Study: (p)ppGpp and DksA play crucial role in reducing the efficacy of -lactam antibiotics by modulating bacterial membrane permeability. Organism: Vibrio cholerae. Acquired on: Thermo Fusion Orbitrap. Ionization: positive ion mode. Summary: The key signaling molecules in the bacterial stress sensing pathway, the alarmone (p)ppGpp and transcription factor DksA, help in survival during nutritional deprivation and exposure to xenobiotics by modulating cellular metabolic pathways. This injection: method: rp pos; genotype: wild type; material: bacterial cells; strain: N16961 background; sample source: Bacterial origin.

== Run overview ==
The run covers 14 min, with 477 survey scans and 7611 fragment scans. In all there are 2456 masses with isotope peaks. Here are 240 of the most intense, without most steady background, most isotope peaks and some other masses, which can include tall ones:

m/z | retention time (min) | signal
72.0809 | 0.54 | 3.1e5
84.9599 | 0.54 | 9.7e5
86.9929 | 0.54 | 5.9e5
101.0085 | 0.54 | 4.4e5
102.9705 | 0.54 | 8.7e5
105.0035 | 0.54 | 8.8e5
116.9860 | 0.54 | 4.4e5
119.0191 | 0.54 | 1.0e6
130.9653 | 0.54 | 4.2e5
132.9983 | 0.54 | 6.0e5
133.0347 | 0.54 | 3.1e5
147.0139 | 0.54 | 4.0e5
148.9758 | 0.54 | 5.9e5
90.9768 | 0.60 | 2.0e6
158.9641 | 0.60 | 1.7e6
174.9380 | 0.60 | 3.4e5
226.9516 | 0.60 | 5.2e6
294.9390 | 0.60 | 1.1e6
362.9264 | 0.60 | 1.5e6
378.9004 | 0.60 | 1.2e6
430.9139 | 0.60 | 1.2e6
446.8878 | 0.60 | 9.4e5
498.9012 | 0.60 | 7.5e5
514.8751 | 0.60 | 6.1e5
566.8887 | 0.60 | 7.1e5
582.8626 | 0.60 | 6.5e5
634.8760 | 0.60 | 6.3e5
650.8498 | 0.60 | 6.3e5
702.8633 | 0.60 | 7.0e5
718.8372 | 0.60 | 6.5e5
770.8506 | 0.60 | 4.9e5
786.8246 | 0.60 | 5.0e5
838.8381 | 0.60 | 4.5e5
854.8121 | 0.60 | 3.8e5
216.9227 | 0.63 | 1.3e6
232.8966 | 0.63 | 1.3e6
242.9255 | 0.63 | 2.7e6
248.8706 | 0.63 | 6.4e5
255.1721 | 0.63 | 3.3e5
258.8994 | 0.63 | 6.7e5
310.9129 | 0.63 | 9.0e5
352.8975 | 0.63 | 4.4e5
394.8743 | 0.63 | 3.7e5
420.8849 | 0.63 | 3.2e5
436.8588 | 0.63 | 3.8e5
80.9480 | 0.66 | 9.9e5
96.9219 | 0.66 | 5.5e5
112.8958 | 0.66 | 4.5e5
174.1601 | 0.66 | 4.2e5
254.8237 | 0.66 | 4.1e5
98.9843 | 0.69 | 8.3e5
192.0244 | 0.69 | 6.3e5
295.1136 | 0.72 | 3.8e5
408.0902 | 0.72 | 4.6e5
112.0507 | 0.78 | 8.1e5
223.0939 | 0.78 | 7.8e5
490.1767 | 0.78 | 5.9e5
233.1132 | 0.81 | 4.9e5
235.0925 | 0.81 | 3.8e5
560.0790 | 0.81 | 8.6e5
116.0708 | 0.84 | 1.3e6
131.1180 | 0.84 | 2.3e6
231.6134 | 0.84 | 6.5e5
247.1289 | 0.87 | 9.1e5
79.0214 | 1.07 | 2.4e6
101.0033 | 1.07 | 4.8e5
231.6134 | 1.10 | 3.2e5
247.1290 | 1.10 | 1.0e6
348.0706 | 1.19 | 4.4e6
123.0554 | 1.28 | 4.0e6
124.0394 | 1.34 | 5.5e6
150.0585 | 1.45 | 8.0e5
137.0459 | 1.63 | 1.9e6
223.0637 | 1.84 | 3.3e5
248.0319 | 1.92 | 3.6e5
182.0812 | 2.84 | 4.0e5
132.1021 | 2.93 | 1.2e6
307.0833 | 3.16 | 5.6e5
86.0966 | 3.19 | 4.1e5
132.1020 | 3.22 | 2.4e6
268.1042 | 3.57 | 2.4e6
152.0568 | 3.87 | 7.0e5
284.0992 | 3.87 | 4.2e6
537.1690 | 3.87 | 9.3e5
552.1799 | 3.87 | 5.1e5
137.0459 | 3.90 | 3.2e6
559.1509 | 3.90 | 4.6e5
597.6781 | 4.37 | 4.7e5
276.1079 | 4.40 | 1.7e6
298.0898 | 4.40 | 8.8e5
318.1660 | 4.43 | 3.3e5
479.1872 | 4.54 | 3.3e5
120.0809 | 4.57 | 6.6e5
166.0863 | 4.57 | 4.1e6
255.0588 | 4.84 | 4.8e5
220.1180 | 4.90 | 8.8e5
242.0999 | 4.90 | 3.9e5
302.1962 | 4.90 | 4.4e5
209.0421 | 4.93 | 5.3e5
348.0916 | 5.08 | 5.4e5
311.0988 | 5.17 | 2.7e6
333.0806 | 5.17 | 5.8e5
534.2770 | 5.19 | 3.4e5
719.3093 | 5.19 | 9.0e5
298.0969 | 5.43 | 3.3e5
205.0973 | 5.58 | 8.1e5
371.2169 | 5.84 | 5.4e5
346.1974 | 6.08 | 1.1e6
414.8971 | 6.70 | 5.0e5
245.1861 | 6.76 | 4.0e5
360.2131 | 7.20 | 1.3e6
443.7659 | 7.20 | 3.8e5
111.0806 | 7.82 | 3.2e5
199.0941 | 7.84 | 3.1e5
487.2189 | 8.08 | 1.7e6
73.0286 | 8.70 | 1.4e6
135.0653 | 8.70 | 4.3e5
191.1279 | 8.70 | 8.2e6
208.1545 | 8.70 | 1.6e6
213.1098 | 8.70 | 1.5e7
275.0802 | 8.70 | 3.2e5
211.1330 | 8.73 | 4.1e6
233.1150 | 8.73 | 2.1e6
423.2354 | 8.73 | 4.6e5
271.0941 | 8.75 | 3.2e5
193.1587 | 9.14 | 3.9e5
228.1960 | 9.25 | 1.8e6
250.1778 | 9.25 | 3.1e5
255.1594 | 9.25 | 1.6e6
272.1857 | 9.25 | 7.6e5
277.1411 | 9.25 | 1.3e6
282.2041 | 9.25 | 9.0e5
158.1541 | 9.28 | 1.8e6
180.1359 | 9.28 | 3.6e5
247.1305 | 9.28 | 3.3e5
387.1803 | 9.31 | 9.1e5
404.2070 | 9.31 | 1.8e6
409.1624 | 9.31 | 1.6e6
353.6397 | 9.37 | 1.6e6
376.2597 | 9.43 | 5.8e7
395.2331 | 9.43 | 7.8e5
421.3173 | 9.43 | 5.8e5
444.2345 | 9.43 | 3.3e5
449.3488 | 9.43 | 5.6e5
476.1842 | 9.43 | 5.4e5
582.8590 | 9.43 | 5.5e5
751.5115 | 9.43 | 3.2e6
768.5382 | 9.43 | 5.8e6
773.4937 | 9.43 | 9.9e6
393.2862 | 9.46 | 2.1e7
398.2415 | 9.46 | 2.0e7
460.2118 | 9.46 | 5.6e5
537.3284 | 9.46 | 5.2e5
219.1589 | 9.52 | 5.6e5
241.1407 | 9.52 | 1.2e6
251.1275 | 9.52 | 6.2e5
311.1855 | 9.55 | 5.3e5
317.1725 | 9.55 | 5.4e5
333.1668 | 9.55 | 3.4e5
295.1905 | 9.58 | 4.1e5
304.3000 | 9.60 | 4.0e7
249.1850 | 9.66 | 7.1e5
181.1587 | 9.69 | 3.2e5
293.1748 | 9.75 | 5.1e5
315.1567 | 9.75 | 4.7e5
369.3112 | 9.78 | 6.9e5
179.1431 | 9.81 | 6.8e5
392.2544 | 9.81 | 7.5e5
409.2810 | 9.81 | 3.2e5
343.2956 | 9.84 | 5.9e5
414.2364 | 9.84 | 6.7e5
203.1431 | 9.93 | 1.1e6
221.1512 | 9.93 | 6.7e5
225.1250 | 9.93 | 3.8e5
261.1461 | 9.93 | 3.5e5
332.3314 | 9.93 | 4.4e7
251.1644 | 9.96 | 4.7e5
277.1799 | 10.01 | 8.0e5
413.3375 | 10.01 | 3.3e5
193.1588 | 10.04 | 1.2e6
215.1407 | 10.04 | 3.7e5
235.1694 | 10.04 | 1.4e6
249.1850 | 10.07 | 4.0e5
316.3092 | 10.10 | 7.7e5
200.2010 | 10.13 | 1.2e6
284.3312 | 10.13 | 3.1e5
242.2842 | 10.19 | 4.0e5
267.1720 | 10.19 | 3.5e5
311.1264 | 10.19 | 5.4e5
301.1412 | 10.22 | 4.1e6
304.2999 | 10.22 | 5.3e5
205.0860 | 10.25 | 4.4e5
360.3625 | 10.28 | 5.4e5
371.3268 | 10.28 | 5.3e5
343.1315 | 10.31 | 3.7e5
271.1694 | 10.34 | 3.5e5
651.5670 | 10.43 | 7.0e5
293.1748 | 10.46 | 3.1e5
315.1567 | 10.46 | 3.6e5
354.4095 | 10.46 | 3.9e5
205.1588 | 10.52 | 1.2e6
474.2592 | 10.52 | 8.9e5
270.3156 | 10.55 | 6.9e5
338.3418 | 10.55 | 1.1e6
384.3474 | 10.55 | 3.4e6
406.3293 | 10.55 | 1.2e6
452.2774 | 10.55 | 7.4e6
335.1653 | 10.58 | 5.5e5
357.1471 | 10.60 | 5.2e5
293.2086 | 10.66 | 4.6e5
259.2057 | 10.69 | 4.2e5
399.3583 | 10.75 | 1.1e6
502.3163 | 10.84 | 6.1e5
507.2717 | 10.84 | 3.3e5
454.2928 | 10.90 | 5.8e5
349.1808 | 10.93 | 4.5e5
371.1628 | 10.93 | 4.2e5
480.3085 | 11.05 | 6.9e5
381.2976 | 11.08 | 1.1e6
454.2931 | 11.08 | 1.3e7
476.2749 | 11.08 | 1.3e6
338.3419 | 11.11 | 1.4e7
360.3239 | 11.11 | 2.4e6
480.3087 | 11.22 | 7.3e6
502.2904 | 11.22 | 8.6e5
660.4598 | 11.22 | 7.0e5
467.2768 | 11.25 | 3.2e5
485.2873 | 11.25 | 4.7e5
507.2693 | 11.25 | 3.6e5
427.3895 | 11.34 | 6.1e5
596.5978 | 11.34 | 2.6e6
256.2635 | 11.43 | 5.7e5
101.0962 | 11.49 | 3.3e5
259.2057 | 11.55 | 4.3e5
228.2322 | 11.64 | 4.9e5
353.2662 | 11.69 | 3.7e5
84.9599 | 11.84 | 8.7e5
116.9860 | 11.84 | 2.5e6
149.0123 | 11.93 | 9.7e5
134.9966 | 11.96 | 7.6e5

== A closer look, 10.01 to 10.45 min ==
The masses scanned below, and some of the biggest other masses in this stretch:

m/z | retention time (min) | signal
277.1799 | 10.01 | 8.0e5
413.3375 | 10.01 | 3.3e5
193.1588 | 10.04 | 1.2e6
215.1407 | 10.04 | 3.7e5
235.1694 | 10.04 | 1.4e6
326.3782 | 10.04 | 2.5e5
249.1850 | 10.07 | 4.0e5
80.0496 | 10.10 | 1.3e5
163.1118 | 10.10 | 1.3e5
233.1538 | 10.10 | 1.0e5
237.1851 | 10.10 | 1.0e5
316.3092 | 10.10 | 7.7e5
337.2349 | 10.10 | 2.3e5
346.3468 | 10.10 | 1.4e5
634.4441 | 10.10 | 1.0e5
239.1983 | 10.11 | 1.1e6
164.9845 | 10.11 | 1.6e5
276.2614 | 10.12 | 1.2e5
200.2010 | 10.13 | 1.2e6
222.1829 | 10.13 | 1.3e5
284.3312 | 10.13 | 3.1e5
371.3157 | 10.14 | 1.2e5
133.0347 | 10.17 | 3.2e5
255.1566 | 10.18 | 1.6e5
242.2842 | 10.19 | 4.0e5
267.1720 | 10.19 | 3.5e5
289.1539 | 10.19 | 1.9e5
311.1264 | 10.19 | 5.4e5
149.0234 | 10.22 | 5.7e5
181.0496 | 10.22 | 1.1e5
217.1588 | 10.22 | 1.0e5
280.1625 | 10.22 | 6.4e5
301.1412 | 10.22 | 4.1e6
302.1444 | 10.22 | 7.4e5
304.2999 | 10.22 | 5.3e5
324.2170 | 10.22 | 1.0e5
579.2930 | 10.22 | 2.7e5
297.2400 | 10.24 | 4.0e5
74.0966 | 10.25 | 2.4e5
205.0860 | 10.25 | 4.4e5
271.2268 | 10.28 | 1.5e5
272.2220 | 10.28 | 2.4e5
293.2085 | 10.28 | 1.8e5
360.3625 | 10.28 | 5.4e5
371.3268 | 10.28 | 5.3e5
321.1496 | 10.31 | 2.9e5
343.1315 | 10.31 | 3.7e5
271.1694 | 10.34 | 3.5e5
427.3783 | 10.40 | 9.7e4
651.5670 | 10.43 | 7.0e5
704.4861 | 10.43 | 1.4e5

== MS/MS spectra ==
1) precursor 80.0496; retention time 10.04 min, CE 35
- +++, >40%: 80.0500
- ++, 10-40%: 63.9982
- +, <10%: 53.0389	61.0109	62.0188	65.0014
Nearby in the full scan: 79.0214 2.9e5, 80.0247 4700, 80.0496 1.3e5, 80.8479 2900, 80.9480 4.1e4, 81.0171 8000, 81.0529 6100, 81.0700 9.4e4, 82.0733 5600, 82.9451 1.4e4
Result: Best ion formula, uncertain: C5H6N+.

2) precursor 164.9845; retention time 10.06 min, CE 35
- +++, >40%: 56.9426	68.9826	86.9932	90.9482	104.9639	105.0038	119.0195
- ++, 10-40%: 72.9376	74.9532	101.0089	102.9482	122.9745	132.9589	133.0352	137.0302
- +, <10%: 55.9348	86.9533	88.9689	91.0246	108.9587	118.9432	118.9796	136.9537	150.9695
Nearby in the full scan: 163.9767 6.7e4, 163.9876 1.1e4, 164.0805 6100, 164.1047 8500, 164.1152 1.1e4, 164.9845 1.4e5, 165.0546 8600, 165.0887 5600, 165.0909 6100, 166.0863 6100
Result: Likely inorganic or metal-containing ion. Confidence 0.80.

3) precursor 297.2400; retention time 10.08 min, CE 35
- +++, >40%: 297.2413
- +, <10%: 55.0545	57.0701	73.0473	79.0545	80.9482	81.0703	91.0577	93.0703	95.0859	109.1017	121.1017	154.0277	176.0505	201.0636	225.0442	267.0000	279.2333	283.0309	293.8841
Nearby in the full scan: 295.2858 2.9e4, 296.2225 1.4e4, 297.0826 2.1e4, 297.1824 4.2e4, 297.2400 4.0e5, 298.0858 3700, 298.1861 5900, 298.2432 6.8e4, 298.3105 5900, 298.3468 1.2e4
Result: The ion is C16H34NaO3+. This ion alone may not settle the call.

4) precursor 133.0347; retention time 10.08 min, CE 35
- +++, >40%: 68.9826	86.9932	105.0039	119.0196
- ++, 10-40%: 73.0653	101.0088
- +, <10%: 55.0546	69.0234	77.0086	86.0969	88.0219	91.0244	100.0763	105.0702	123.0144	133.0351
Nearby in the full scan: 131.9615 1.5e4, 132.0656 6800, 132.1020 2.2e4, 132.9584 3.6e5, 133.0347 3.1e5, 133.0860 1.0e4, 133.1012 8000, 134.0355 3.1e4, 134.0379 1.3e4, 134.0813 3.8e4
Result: Reads as magnesium adduct ion (MgC3H9O4+). Confidence 0.97. The spectrum may be mixed.

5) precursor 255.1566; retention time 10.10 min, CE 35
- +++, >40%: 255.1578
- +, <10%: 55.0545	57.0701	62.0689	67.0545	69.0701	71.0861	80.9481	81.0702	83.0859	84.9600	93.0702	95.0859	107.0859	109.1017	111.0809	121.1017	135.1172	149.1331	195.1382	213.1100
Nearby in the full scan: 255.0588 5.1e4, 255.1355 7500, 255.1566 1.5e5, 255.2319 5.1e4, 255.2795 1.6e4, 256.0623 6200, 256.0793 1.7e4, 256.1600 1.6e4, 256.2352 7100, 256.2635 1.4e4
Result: Best ion formula, uncertain: C12H24NaO4+. This ion alone may not settle the call. Confidence 0.85.
Fragment ions: 255.1578 C12H24NaO4+ precursor | 213.1100 C9H18NaO4+ loss of C3H6 | 195.1382 C12H19O2+ | 149.1331 C11H17+ | 135.1172 C10H15+ | 121.1017 C9H13+ | 111.0809 C7H11O+ | 109.1017 C8H13+ | 107.0859 C8H11+ | 95.0859 C7H11+ | 93.0702 C7H9+ | 83.0859 C6H11+ | 81.0702 C6H9+ | 71.0861 C5H11+ | 69.0701 C5H9+ | 67.0545 C5H7+ | 57.0701 C4H9+ | 55.0545 C4H7+

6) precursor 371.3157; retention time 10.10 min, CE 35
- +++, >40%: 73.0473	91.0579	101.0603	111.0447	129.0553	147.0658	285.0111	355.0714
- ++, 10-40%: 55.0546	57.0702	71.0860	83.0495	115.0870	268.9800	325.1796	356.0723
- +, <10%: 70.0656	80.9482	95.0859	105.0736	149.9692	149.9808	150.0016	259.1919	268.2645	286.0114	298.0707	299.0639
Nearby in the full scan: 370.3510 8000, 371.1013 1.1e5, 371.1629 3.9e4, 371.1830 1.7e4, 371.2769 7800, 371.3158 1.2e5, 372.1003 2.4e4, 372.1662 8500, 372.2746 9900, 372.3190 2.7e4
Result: The ion is C22H43O4+. The spectrum may be mixed.

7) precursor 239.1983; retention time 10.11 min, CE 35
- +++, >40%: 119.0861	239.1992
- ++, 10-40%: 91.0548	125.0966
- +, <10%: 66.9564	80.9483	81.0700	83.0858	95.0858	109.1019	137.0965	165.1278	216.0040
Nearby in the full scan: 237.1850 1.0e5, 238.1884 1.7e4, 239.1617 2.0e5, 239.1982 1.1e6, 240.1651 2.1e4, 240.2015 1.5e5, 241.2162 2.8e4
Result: Fragments with one fitting formula: 165.1278 C11H17O+. Candidate ion formulas, none certain: C13H28NaO2+ 0.24.

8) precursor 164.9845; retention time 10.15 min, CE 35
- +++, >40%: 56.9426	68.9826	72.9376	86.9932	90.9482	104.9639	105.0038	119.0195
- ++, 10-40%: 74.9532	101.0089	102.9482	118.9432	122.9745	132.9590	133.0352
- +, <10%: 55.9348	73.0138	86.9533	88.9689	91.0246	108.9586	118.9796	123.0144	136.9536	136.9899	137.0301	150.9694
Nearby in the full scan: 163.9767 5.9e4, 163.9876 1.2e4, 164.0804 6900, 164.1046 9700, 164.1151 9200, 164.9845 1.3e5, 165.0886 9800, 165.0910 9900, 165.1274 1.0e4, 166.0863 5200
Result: Likely inorganic or metal-containing ion. Confidence 0.80.

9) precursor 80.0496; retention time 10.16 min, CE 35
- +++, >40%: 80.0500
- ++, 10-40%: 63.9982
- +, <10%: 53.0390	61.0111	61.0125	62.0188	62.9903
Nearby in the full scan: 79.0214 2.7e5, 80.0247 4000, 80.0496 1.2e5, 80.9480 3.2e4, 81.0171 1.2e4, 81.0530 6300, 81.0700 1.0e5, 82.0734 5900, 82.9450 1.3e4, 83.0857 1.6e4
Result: Best ion formula, uncertain: C5H6N+.

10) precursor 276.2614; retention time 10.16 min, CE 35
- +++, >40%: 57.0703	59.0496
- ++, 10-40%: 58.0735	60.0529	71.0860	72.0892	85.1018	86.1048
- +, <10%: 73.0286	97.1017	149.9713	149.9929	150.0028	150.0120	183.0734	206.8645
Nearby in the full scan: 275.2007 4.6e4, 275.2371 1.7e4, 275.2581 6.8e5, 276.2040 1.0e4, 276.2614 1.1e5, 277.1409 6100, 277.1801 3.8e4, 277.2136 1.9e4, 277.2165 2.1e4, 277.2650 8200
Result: Ion C16H35O3+, likely [M+H]+ of C16H34O3; structure open. What was isolated is the M+1 isotope of that ion. Confidence 0.92.

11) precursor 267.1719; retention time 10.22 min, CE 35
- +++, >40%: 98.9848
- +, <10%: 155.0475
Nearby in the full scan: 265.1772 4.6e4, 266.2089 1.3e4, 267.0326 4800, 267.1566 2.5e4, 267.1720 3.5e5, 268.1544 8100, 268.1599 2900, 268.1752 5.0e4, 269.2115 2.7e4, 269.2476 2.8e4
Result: [M+H]+ of C12H27O4P, probably Tributyl phosphate, CCCCOP(=O)(OCCCC)OCCCC. Confidence 0.75. Likely class: Organic phosphoric acids and derivatives.
Fragment ions: 98.9848 H4O4P+
Chance of each structure for C12H27O4P [M+H]+: 0.75 Tributyl phosphate, CCCCOP(=O)(OCCCC)OCCCC | 0.06 Triisobutyl phosphate, CC(C)COP(=O)(OCC(C)C)OCC(C)C | 0.19 something else

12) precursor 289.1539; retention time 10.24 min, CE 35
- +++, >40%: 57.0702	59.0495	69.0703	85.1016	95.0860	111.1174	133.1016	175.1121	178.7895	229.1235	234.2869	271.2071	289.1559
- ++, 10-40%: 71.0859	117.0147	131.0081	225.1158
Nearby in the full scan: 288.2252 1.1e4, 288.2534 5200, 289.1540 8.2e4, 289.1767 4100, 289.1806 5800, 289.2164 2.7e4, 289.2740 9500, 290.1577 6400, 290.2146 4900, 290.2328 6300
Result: Elutes with scan 11, and together they fit one molecule, C12H27O4P, as [M+H]+ there and [M+Na]+ here. [M+Na]+ of C12H27O4P, probably Tributyl phosphate, CCCCOP(=O)(OCCCC)OCCCC. Confidence 0.86. Likely class: Organic phosphoric acids and derivatives. This ion alone may not settle the call.
Fragment ions: 289.1559 C12H27NaO4P+ precursor | 133.1016 C10H13+ | 111.1174 C8H15+ | 95.0860 C7H11+ | 85.1016 C6H13+ | 71.0859 C5H11+ | 69.0703 C5H9+ | 59.0495 C3H7O+ | 57.0702 C4H9+ (*CCCC)

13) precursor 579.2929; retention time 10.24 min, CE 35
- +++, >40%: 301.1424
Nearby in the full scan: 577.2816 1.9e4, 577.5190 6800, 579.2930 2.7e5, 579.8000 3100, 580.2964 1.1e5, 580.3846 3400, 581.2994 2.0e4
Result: Best ion formula, uncertain: C32H44NaO8+. A better scan would help confirm this. Confidence 0.87.
Fragment ions: 301.1424 C16H22NaO4+

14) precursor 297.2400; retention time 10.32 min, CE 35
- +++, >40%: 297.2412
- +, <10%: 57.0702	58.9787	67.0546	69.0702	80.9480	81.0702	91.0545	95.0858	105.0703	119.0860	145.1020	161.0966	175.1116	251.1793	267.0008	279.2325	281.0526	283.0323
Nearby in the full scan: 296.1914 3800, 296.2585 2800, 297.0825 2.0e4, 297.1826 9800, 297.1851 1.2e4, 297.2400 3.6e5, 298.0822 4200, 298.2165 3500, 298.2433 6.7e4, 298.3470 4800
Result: Likely siloxane background ion. A better scan would help confirm this. Confidence 0.93.

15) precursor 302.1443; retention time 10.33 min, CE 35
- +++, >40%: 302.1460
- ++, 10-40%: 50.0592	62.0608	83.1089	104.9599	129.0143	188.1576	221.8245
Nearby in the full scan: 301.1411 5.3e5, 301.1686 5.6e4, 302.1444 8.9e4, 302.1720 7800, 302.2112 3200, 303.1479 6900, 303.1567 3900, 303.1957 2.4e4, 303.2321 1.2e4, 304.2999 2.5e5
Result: Best ion formula, uncertain: C16H22NaO4+. What was isolated is the M+1 isotope of that ion.

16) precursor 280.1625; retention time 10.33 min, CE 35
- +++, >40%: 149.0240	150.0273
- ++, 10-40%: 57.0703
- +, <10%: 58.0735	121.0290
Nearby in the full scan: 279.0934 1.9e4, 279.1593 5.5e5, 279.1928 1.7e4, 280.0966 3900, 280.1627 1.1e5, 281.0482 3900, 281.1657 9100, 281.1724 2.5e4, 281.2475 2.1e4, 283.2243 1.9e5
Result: Ion C16H23O4+, likely [M+H]+ of C16H22O4; structure open. Confidence 0.74. Likely class: Benzene and substituted derivatives. What was isolated is the M+1 isotope of that ion.

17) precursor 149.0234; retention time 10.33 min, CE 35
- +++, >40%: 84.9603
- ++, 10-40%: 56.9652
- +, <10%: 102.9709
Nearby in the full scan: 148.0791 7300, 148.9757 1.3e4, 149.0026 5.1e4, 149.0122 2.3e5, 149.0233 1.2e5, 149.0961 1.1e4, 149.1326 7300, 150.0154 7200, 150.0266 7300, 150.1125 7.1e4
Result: The ion is C8H5O3+. Possibly formed in the source. Some main peaks are unassigned, so the spectrum may be mixed. The spectrum may be mixed.

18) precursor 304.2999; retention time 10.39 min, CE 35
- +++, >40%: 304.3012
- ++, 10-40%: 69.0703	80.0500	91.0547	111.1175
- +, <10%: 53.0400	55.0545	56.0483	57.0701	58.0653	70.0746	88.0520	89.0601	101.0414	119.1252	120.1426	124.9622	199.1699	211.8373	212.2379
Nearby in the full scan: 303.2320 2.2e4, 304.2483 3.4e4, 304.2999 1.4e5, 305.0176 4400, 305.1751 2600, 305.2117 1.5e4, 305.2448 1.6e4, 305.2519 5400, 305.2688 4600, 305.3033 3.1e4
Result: [M]+ of C21H38N; probably Cetylpyridinium, CCCCCCCCCCCCCCCC[n+]1ccccc1 or a near isomer. Confidence 0.79.
Fragment ions: 304.3012 C21H38N+ precursor | 212.2379 C14H30N+ loss of C7H8 | 111.1175 C8H15+ | 91.0547 C7H7+ | 80.0500 C5H6N+ | 69.0703 C5H9+ | 58.0653 C3H8N+ | 57.0701 C4H9+ | 55.0545 C4H7+

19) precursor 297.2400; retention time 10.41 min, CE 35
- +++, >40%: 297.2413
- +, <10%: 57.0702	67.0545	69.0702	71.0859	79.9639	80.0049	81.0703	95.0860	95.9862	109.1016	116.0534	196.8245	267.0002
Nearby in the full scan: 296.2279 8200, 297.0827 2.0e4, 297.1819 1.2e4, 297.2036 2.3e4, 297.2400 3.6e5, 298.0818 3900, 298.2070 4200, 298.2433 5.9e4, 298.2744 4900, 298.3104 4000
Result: Ion C16H34NaO3+, likely [M+Na]+ of C16H34O3; structure open. This ion alone may not settle the call. Confidence 0.92.
Fragment ions: 297.2413 C16H34NaO3+ precursor | 109.1016 C8H13+ | 95.0860 C7H11+ | 81.0703 C6H9+ | 71.0859 C5H11+ | 69.0702 C5H9+ | 67.0545 C5H7+ | 57.0702 C4H9+

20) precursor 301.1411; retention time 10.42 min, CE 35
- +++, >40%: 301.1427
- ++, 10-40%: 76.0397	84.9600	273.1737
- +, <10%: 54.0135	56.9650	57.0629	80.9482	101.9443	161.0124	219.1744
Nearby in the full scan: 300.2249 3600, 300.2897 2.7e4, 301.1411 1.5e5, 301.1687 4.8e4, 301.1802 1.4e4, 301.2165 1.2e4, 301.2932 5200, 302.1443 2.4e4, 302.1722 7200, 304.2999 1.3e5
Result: Best ion formula, uncertain: C16H22NaO4+. A better scan would help confirm this.

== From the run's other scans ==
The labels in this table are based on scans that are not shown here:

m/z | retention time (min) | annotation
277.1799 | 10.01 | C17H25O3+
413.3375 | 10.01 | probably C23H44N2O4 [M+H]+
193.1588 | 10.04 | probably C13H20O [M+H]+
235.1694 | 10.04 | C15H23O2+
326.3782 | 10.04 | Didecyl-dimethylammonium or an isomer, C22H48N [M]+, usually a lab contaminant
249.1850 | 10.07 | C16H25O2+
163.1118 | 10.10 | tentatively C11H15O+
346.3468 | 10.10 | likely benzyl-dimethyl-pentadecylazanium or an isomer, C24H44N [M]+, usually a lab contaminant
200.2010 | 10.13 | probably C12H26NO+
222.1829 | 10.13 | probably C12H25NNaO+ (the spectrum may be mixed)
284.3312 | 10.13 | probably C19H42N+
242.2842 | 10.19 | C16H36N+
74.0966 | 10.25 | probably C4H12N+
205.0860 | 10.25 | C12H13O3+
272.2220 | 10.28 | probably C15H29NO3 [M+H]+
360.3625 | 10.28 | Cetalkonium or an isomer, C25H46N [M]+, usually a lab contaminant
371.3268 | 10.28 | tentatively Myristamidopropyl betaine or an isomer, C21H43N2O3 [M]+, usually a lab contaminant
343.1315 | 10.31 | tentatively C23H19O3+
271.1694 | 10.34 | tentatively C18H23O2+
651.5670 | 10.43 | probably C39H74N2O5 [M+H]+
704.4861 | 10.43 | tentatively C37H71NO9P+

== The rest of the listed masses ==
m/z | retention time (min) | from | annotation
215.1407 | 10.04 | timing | probably [M+Na]+ of the molecule that gives 193.1588 (C13H20O)
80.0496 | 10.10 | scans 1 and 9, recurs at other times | tentatively C5H6N+ (perhaps background, or a peak's tail)
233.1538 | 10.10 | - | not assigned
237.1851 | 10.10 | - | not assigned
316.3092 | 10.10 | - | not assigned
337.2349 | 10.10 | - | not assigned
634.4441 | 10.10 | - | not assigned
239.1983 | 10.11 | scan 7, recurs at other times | not assigned (perhaps background, or a peak's tail)
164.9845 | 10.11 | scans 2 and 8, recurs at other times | probably an inorganic or metal-containing ion (perhaps background, or a peak's tail)
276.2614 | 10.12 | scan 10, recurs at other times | perhaps an isotope peak of C16H35O3+ (perhaps background, or a peak's tail)
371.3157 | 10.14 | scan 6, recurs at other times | probably C22H43O4+ (the spectrum may be mixed) (perhaps background, or a peak's tail)
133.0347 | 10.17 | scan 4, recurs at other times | probably a magnesium adduct ion (perhaps background, or a peak's tail)
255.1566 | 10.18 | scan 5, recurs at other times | tentatively C12H24NaO4+ (perhaps background, or a peak's tail)
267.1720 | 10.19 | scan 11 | likely Tributyl phosphate, C12H27O4P [M+H]+, usually a lab contaminant
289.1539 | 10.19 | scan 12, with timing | probably [M+Na]+ of the molecule that gives 267.1720 (likely Tributyl phosphate), usually a lab contaminant
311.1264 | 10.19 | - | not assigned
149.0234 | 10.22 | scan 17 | probably C8H5O3+ (the spectrum may be mixed)
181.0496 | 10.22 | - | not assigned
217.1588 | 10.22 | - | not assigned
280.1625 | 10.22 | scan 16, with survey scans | probably an isotope peak of 279.1593
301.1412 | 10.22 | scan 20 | tentatively C16H22NaO4+
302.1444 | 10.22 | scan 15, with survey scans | probably an isotope peak of 301.1412
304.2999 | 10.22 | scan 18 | likely Cetylpyridinium or an isomer, C21H38N [M]+, usually a lab contaminant
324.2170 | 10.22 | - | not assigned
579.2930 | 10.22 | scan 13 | tentatively C32H44NaO8+
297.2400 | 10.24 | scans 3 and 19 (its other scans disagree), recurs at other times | probably C16H34O3 [M+Na]+ (perhaps background, or a peak's tail)
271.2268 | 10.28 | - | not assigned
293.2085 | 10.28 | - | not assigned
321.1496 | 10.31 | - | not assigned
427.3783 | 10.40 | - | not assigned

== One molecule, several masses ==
- At 10.04 min, 2 masses probably come from one molecule, C13H20O: 193.1588 [M+H]+ and 215.1407 [M+Na]+.
- At 10.19 min, 2 masses probably come from one molecule, likely Tributyl phosphate (C12H27O4P), usually a lab contaminant: 267.1720 [M+H]+ and 289.1539 [M+Na]+.